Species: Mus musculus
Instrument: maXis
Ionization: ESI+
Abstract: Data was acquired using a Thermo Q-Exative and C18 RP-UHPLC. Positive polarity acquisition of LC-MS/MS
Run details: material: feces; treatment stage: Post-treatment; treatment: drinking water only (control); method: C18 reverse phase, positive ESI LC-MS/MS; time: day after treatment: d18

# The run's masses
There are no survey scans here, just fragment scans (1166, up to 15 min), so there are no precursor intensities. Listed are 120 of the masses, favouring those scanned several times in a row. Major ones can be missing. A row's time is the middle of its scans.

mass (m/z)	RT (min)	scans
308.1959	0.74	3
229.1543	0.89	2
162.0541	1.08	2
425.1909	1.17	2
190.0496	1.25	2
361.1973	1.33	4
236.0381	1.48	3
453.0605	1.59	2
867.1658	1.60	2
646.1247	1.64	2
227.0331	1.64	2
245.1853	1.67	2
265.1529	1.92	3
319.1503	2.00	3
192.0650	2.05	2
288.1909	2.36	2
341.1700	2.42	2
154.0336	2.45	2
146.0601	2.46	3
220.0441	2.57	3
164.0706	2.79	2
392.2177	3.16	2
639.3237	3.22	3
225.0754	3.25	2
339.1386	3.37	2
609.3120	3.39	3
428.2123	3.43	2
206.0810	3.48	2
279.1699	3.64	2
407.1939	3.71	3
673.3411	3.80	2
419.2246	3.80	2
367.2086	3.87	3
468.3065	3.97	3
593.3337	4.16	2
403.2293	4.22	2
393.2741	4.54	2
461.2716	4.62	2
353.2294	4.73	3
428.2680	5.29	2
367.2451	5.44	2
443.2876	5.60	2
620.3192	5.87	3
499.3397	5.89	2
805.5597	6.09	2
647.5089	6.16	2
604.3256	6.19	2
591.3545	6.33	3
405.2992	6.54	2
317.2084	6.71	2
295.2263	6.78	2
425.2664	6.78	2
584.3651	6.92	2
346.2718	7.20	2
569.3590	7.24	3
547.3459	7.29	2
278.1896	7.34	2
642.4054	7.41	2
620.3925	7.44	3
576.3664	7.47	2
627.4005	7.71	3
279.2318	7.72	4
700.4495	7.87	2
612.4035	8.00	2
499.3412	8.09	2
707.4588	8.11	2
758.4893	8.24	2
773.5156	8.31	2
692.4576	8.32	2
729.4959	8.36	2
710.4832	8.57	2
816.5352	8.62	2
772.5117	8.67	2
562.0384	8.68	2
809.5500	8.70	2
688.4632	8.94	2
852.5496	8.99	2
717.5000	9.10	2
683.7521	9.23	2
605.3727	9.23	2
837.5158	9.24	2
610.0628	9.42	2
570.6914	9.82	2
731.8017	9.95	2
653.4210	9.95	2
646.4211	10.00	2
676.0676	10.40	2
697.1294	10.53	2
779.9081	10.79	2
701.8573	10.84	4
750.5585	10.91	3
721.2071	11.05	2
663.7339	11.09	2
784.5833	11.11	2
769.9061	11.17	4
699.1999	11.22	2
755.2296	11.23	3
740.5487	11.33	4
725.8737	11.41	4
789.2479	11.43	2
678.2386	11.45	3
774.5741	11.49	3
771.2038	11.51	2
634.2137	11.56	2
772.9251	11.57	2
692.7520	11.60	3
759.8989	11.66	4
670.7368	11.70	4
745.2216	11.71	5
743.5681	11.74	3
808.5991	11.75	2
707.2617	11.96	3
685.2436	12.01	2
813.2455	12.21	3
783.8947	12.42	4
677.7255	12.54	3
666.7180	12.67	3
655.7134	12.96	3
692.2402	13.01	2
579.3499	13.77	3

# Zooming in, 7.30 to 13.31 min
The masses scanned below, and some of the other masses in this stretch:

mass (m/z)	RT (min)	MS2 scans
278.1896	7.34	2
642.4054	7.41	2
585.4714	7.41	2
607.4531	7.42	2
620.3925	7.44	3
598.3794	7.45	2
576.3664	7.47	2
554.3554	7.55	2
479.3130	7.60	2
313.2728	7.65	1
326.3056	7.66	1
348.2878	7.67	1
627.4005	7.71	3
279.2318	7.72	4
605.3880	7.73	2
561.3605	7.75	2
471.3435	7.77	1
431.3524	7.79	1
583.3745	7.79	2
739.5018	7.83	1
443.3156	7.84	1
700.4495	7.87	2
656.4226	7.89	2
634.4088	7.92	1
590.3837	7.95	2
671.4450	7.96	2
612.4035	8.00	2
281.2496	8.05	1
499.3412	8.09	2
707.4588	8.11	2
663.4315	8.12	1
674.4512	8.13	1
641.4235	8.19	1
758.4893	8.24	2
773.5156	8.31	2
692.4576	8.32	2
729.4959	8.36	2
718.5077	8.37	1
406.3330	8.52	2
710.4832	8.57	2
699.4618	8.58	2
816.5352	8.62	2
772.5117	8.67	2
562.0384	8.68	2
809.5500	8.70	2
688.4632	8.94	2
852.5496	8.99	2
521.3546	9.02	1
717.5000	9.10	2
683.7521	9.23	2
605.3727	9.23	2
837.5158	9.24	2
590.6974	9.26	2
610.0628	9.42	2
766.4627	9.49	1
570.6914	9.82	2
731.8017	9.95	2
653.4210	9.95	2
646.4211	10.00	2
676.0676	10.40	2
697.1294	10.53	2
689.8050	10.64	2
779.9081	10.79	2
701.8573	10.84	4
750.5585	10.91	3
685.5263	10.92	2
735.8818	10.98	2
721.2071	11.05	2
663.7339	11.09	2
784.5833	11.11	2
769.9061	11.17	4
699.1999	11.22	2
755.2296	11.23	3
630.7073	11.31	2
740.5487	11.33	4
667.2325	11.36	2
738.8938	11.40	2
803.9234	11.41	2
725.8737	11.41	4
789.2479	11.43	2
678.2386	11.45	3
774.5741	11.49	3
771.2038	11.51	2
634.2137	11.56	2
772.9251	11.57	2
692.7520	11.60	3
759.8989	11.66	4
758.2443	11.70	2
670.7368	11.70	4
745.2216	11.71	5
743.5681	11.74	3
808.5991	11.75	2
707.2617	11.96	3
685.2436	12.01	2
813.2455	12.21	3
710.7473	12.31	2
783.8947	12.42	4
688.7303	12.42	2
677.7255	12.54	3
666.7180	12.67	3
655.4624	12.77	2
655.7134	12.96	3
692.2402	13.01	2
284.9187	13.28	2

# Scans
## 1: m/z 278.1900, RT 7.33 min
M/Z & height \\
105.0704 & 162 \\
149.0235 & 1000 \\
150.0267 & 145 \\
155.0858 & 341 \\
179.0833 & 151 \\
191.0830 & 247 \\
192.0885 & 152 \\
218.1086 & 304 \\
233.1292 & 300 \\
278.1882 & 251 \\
Ion formula C20H24N+; adduct and structure open. Much of the strong signal is not assigned to this ion.

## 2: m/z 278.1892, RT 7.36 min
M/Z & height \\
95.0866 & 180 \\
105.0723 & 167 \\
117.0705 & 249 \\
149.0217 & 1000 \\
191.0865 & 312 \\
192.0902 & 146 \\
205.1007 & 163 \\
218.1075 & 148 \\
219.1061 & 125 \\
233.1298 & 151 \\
Ion formula C20H24N+; adduct and structure open. Much of the strong signal is not assigned to this ion.

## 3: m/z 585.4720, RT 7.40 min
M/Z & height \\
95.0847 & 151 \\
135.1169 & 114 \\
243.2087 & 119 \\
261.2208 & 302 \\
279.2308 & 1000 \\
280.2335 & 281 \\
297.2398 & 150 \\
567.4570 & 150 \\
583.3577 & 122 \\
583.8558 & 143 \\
Tentative composition C34H65O7+.
Assigned peaks: 95.0847 C7H11+; 135.1169 C10H15+; 243.2087 C18H27+; 261.2208 C18H29O+; 279.2308 C18H31O2+; 297.2398 C18H33O3+; 567.4570 C34H63O6+ (loss of H2O)

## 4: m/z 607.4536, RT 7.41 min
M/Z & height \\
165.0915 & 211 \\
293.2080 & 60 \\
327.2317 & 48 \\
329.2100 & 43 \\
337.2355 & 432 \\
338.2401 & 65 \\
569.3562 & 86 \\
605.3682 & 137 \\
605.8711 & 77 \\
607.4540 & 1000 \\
Tentative composition C34H64NaO7+.
Assigned peaks: 165.0915 C10H13O2+; 293.2080 C16H30NaO3+; 327.2317 C22H31O2+; 607.4540 precursor

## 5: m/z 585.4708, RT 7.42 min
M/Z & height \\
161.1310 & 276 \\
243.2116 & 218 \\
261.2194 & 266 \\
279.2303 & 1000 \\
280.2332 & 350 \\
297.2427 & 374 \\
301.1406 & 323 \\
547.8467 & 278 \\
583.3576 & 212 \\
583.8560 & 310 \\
Tentative composition C34H65O7+.
Assigned peaks: 161.1310 C12H17+; 243.2116 C18H27+; 261.2194 C18H29O+; 279.2303 C18H31O2+; 297.2427 C18H33O3+

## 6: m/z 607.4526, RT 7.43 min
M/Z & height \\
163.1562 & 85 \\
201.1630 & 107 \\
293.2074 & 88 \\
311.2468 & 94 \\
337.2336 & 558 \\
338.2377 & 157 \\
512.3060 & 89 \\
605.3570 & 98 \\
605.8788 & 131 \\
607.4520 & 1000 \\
Tentative composition C34H64NaO7+. This scan alone may not settle the call.

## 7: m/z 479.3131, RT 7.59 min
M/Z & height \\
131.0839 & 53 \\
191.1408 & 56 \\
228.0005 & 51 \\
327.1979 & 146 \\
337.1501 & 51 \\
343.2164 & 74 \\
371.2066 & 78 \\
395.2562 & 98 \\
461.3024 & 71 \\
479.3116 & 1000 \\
Tentative composition C29H44NaO4+. This scan alone may not settle the call.

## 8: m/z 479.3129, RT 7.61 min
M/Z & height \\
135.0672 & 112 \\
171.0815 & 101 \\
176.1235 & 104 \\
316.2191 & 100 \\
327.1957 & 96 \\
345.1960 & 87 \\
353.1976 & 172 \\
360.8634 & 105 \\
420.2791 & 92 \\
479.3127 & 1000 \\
Tentative composition C29H44NaO4+. This scan alone may not settle the call.

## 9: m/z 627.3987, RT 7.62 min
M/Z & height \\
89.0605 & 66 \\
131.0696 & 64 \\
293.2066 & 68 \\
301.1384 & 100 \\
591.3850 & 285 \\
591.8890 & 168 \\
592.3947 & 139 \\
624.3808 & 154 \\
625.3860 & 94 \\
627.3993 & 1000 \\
Small ions: 89.0605 C4H9O2+. Commonly read as 89.0605 (polyethylene glycol unit), though other structures fit.

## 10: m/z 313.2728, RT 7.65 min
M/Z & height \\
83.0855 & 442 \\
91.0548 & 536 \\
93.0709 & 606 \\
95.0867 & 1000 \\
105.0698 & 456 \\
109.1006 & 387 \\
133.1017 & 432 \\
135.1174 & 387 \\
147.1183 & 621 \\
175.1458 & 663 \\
Tentative composition C19H37O3+.
Assigned peaks: 83.0855 C6H11+; 91.0548 C7H7+; 93.0709 C7H9+; 105.0698 C8H9+; 109.1006 C8H13+; 133.1017 C10H13+; 135.1174 C10H15+

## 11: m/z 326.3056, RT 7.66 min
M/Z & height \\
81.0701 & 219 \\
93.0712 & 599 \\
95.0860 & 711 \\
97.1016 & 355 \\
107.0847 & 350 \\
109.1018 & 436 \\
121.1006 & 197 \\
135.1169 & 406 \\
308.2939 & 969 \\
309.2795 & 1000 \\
Tentatively the lipid NAE 18:1 (C20H39NO2, [M+H]+).
Assigned peaks: 81.0701 C6H9+; 95.0860 C7H11+; 97.1016 C7H13+; 107.0847 C8H11+; 109.1018 C8H13+; 121.1006 C9H13+; 135.1169 C10H15+; 308.2939 C20H38NO+ (loss of H2O); 309.2795 C20H37O2+ (loss of NH3)

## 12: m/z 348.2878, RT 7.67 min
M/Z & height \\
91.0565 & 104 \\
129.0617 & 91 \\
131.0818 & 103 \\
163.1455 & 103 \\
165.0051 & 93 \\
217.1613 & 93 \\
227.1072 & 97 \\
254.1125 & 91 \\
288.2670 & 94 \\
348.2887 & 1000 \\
Elutes with scan 11, and together they fit one molecule, C20H39NO2, as [M+H]+ there and [M+Na]+ here. That would make the ion C20H39NNaO2+.

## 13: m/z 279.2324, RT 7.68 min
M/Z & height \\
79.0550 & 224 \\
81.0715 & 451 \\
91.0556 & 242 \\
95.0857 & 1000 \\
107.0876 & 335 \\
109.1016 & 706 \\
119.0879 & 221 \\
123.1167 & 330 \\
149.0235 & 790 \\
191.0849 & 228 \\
Ion formula C18H31O2+; adduct and structure open. Much of the strong signal is not assigned to this ion.

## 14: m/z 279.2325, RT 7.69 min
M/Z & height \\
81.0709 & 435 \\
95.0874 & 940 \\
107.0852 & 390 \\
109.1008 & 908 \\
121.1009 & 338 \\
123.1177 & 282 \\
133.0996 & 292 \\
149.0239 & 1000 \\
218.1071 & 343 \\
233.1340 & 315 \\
Ion formula C18H31O2+; adduct and structure open. Much of the strong signal is not assigned to this ion.

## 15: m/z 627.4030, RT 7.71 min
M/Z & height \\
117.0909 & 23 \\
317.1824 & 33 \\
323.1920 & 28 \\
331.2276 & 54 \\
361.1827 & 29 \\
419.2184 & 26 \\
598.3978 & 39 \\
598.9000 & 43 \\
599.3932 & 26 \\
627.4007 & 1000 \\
Unknown.

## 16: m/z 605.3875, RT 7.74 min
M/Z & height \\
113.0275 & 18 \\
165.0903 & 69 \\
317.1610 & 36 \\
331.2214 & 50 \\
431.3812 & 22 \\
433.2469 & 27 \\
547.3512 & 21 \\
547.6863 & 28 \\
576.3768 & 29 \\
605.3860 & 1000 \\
Unassigned.

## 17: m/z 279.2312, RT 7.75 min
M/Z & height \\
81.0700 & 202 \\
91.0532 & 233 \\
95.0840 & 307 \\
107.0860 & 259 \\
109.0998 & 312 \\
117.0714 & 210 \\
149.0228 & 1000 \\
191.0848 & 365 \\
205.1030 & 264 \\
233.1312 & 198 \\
Tentative composition C18H31O2+. Much of the strong signal is not assigned to this ion.

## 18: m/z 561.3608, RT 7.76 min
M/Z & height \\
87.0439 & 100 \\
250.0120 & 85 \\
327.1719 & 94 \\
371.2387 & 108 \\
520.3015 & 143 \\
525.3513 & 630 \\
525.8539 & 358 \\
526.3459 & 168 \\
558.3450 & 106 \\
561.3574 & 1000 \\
Small ions: 87.0439 C4H7O2+.

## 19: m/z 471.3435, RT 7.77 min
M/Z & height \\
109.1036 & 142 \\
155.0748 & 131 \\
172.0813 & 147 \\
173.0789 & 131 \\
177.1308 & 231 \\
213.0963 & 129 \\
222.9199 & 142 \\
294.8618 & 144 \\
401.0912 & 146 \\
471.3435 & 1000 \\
Tentative composition C30H47O4+. This scan alone may not settle the call. Much of the strong signal is not assigned to this ion.

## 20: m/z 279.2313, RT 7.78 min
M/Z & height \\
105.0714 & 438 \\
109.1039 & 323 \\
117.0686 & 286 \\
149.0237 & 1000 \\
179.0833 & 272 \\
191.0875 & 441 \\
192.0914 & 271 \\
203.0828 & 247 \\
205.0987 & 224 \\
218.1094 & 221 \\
Tentative composition C18H31O2+. Much of the strong signal is not assigned to this ion.

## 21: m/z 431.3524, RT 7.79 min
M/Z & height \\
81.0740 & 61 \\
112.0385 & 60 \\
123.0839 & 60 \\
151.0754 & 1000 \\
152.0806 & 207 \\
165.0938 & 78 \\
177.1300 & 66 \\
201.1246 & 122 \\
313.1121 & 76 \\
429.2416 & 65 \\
Tentative composition C28H47O3+.
Assigned peaks: 151.0754 C9H11O2+

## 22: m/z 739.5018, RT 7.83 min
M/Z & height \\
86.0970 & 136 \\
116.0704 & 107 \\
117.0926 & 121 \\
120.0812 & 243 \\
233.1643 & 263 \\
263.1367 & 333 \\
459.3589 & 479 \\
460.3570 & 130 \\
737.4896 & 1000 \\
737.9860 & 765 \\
Small ions: 120.0812 C8H10N+, 116.0704 C5H10NO2+, 86.0970 C5H12N+. Commonly read as 120.0812 (phenylalanine immonium), though other structures fit.

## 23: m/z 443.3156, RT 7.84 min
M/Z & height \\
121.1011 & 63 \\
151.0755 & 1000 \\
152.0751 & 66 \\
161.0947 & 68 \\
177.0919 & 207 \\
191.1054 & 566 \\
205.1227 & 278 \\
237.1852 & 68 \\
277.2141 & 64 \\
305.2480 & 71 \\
Tentative composition C28H43O4+.
Possible structures for C28H42O4 [M+H]+ (probability): CC(=CCCC1(C)CCc2c(C)c(O)cc(C)c2O1)CCC=C(C)CCCC(C)C(=O)O, p=21%; CC(C)=CC(O)C(O)C(C)=CCCC(C)=CCCC1(C)CCc2cc(O)c(C)c(C)c2O1, p=10%; COc1cc(C)c(O)c(CC=C(C)CC(O)C=C(C)CCCC(C)C(=O)CC=C(C)C)c1, p=5%; something else, p=64%
Assigned peaks: 121.1011 C9H13+; 151.0755 C9H11O2+; 161.0947 C11H13O+; 177.0919 C11H13O2+; 191.1054 C12H15O2+; 205.1227 C13H17O2+; 237.1852 C15H25O2+; 277.2141 C18H29O2+; 305.2480 C20H33O2+

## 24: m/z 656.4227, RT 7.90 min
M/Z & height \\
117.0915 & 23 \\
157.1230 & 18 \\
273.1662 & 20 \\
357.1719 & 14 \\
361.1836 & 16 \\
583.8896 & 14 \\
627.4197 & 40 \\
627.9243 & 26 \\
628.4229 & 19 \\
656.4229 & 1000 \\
Small ions: 157.1230 C9H17O2+, 117.0915 C6H13O2+.

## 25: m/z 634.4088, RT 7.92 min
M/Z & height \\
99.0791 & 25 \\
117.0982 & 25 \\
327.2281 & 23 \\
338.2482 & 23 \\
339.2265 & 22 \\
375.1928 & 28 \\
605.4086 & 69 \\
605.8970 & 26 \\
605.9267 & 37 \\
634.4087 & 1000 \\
Unassigned.

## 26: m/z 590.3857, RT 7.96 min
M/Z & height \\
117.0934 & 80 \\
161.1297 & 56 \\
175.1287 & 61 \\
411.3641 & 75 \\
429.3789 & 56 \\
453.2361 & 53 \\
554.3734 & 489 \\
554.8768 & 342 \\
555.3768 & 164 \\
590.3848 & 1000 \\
Tentative composition C34H56NO5S+.

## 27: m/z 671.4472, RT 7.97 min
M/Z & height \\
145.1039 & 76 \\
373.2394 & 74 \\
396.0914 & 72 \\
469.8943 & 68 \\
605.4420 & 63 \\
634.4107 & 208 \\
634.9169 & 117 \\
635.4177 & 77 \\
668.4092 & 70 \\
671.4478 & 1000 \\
Unassigned.

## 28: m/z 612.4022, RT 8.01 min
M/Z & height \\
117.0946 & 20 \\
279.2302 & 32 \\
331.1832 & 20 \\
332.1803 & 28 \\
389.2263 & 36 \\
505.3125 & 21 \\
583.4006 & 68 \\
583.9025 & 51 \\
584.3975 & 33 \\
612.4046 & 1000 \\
No annotation.

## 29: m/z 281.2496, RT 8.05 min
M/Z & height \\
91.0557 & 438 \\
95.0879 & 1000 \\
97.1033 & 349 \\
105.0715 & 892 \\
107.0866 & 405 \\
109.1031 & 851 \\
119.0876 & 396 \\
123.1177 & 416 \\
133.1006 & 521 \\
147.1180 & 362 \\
Ion formula C18H33O2+; adduct and structure open. This scan alone may not settle the call. Much of the strong signal is not assigned to this ion.

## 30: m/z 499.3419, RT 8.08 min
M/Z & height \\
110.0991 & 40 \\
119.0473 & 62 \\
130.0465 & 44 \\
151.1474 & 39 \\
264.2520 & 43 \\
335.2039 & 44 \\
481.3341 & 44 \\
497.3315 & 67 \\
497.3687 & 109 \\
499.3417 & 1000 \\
Tentative composition C24H52O8P+. The call may need more than this one scan.

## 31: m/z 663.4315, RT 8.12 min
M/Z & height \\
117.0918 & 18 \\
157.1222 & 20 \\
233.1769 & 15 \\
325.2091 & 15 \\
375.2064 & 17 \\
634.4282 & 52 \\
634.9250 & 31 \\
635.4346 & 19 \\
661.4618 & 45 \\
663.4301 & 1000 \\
Precursor loses CO to 635.4346. Small ions: 117.0918 C6H13O2+.

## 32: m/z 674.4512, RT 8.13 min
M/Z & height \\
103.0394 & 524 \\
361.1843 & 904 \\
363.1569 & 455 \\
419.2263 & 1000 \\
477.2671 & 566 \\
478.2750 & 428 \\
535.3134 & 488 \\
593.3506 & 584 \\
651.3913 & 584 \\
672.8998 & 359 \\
Small ions: 103.0394 C4H7O3+.

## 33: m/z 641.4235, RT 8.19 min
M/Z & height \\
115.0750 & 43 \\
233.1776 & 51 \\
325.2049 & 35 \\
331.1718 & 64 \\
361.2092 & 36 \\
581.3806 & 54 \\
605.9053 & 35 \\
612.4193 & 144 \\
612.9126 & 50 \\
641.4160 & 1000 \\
Unknown.

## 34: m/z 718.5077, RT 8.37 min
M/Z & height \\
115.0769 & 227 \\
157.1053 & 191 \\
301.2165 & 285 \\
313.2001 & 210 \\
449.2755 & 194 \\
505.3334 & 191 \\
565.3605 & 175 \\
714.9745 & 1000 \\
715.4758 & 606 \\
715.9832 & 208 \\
No confident match or formula.

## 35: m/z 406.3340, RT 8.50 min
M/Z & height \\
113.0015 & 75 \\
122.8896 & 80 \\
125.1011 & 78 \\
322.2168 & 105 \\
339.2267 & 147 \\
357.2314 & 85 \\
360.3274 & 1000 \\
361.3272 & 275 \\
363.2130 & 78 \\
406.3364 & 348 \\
Ion formula C25H44NO3+; adduct and structure open. This scan alone may not settle the call.
Assigned peaks: 360.3274 C24H42NO+ (loss of CH2O2)

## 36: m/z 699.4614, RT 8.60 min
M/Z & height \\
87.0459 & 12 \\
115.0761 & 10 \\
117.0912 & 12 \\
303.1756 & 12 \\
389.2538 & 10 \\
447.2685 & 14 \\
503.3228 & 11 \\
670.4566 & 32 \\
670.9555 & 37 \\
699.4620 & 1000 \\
Small ions: 117.0912 C6H13O2+, 115.0761 C6H11O2+.

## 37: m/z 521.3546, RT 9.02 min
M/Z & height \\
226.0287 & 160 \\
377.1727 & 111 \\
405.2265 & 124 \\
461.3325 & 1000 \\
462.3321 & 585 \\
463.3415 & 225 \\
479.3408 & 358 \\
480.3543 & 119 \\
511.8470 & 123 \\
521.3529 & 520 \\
Precursor loses C2H2O to 479.3408, C2H4O2 to 461.3325.

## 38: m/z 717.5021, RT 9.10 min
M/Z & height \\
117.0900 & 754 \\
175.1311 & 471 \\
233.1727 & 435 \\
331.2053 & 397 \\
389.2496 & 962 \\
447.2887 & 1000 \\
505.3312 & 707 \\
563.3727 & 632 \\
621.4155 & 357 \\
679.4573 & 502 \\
Unknown.

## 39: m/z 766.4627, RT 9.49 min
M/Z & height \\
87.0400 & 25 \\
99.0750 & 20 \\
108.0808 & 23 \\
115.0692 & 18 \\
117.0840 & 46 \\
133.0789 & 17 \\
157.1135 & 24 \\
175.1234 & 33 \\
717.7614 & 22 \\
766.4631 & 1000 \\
Small ions: 108.0808 C7H10N+.

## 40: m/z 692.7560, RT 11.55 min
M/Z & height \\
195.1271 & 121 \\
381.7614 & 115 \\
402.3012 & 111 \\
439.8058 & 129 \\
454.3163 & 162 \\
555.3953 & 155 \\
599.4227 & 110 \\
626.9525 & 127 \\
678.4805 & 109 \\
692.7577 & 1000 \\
Tentative composition C15H5BrCl2KO20+.

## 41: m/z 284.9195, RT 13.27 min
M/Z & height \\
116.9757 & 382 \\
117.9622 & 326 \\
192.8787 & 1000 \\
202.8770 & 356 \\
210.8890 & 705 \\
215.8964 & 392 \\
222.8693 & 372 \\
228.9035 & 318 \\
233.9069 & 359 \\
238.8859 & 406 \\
Reads as inorganic or metal-containing ion.

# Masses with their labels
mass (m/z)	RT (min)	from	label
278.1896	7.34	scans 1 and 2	probably C20H24N+ (the spectrum may be mixed)
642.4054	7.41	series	likely a PEG-type polymer or detergent, in a series 44.026 Da apart in neutral mass
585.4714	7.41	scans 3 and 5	tentatively C34H65O7+
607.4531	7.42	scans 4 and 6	tentatively C34H64NaO7+
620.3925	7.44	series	likely a PEG-type polymer or detergent, in a series 44.026 Da apart in neutral mass
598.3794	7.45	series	likely a PEG-type polymer or detergent, in a series 44.026 Da apart in neutral mass
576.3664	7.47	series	likely a PEG-type polymer or detergent, in a series 44.026 Da apart in neutral mass
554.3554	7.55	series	likely a PEG-type polymer or detergent, in a series 44.026 Da apart in neutral mass
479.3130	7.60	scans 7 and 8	tentatively C29H44NaO4+
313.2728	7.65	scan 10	tentatively C19H37O3+
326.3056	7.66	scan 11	tentatively NAE 18:1, C20H39NO2 [M+H]+
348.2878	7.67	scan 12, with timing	probably [M+Na]+ of the molecule that gives 326.3056 (tentatively NAE 18:1)
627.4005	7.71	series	likely a PEG-type polymer or detergent, in a series 44.026 Da apart in neutral mass
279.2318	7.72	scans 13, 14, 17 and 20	probably C18H31O2+ (the spectrum may be mixed)
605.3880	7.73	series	likely a PEG-type polymer or detergent, in a series 44.026 Da apart in neutral mass
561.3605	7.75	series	likely a PEG-type polymer or detergent, in a series 44.026 Da apart in neutral mass
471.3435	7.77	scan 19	tentatively C30H47O4+ (the spectrum may be mixed)
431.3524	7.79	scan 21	tentatively C28H47O3+
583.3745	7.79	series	likely a PEG-type polymer or detergent, in a series 44.026 Da apart in neutral mass
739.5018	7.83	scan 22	unknown
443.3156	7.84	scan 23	tentatively C28H43O4+
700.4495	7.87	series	likely a PEG-type polymer or detergent, in a series 44.026 Da apart in neutral mass
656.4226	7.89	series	likely a PEG-type polymer or detergent, in a series 44.026 Da apart in neutral mass
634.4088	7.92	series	likely a PEG-type polymer or detergent, in a series 44.026 Da apart in neutral mass
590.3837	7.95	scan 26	tentatively C34H56NO5S+
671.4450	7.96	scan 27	unknown
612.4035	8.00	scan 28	unknown
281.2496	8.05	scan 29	probably C18H33O2+ (the spectrum may be mixed)
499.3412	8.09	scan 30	tentatively C24H52O8P+
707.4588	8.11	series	likely a PEG-type polymer or detergent, in a series 44.026 Da apart in neutral mass
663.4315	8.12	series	likely a PEG-type polymer or detergent, in a series 44.026 Da apart in neutral mass
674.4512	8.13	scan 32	unknown
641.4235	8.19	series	likely a PEG-type polymer or detergent, in a series 44.026 Da apart in neutral mass
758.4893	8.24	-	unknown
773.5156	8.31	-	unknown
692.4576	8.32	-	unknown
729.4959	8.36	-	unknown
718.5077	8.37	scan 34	unknown
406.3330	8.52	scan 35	probably C25H44NO3+
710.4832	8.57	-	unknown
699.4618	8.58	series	likely a PEG-type polymer or detergent, in a series 44.026 Da apart in neutral mass
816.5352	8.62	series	likely a PEG-type polymer or detergent, in a series 44.026 Da apart in neutral mass
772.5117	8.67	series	likely a PEG-type polymer or detergent, in a series 44.026 Da apart in neutral mass
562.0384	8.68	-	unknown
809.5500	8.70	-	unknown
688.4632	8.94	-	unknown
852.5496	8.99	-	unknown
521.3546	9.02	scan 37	unknown
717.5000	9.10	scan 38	unknown
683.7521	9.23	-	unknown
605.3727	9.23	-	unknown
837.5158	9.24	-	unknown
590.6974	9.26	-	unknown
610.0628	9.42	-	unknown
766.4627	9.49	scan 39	unknown
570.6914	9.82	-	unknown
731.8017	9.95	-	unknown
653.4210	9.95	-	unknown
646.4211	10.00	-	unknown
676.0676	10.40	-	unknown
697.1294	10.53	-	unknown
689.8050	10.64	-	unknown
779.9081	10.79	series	likely a PEG-type polymer or detergent, in a series 44.026 Da apart in neutral mass
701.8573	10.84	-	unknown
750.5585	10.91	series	likely a PEG-type polymer or detergent, in a series 44.026 Da apart in neutral mass
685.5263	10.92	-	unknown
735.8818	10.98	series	likely a PEG-type polymer or detergent, in a series 44.026 Da apart in neutral mass
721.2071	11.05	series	likely a PEG-type polymer or detergent, in a series 44.026 Da apart in neutral mass
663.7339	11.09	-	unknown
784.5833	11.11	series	likely a PEG-type polymer or detergent, in a series 44.026 Da apart in neutral mass
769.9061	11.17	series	likely a PEG-type polymer or detergent, in a series 44.026 Da apart in neutral mass
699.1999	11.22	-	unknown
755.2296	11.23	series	likely a PEG-type polymer or detergent, in a series 44.026 Da apart in neutral mass
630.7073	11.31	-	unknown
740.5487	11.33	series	likely a PEG-type polymer or detergent, in a series 44.026 Da apart in neutral mass
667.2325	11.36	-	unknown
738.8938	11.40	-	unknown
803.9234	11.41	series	likely a PEG-type polymer or detergent, in a series 44.026 Da apart in neutral mass
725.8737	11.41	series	likely a PEG-type polymer or detergent, in a series 44.026 Da apart in neutral mass
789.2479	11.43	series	likely a PEG-type polymer or detergent, in a series 44.026 Da apart in neutral mass
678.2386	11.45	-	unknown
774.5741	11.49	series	likely a PEG-type polymer or detergent, in a series 44.026 Da apart in neutral mass
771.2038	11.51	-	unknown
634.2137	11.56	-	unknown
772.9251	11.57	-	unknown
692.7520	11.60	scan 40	tentatively C15H5BrCl2KO20+
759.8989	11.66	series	likely a PEG-type polymer or detergent, in a series 44.026 Da apart in neutral mass
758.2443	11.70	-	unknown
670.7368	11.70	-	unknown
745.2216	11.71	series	likely a PEG-type polymer or detergent, in a series 44.026 Da apart in neutral mass
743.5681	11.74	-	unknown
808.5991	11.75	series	likely a PEG-type polymer or detergent, in a series 44.026 Da apart in neutral mass
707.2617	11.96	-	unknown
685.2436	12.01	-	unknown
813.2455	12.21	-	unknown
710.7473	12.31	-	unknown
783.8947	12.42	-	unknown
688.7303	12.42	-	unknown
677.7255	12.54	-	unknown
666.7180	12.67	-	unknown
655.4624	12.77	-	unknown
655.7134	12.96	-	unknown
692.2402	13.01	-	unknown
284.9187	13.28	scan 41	probably an inorganic or metal-containing ion

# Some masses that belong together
- At 7.66 min, 2 masses probably come from one molecule, tentatively NAE 18:1 (C20H39NO2): 326.3056 [M+H]+ and 348.2878 [M+Na]+.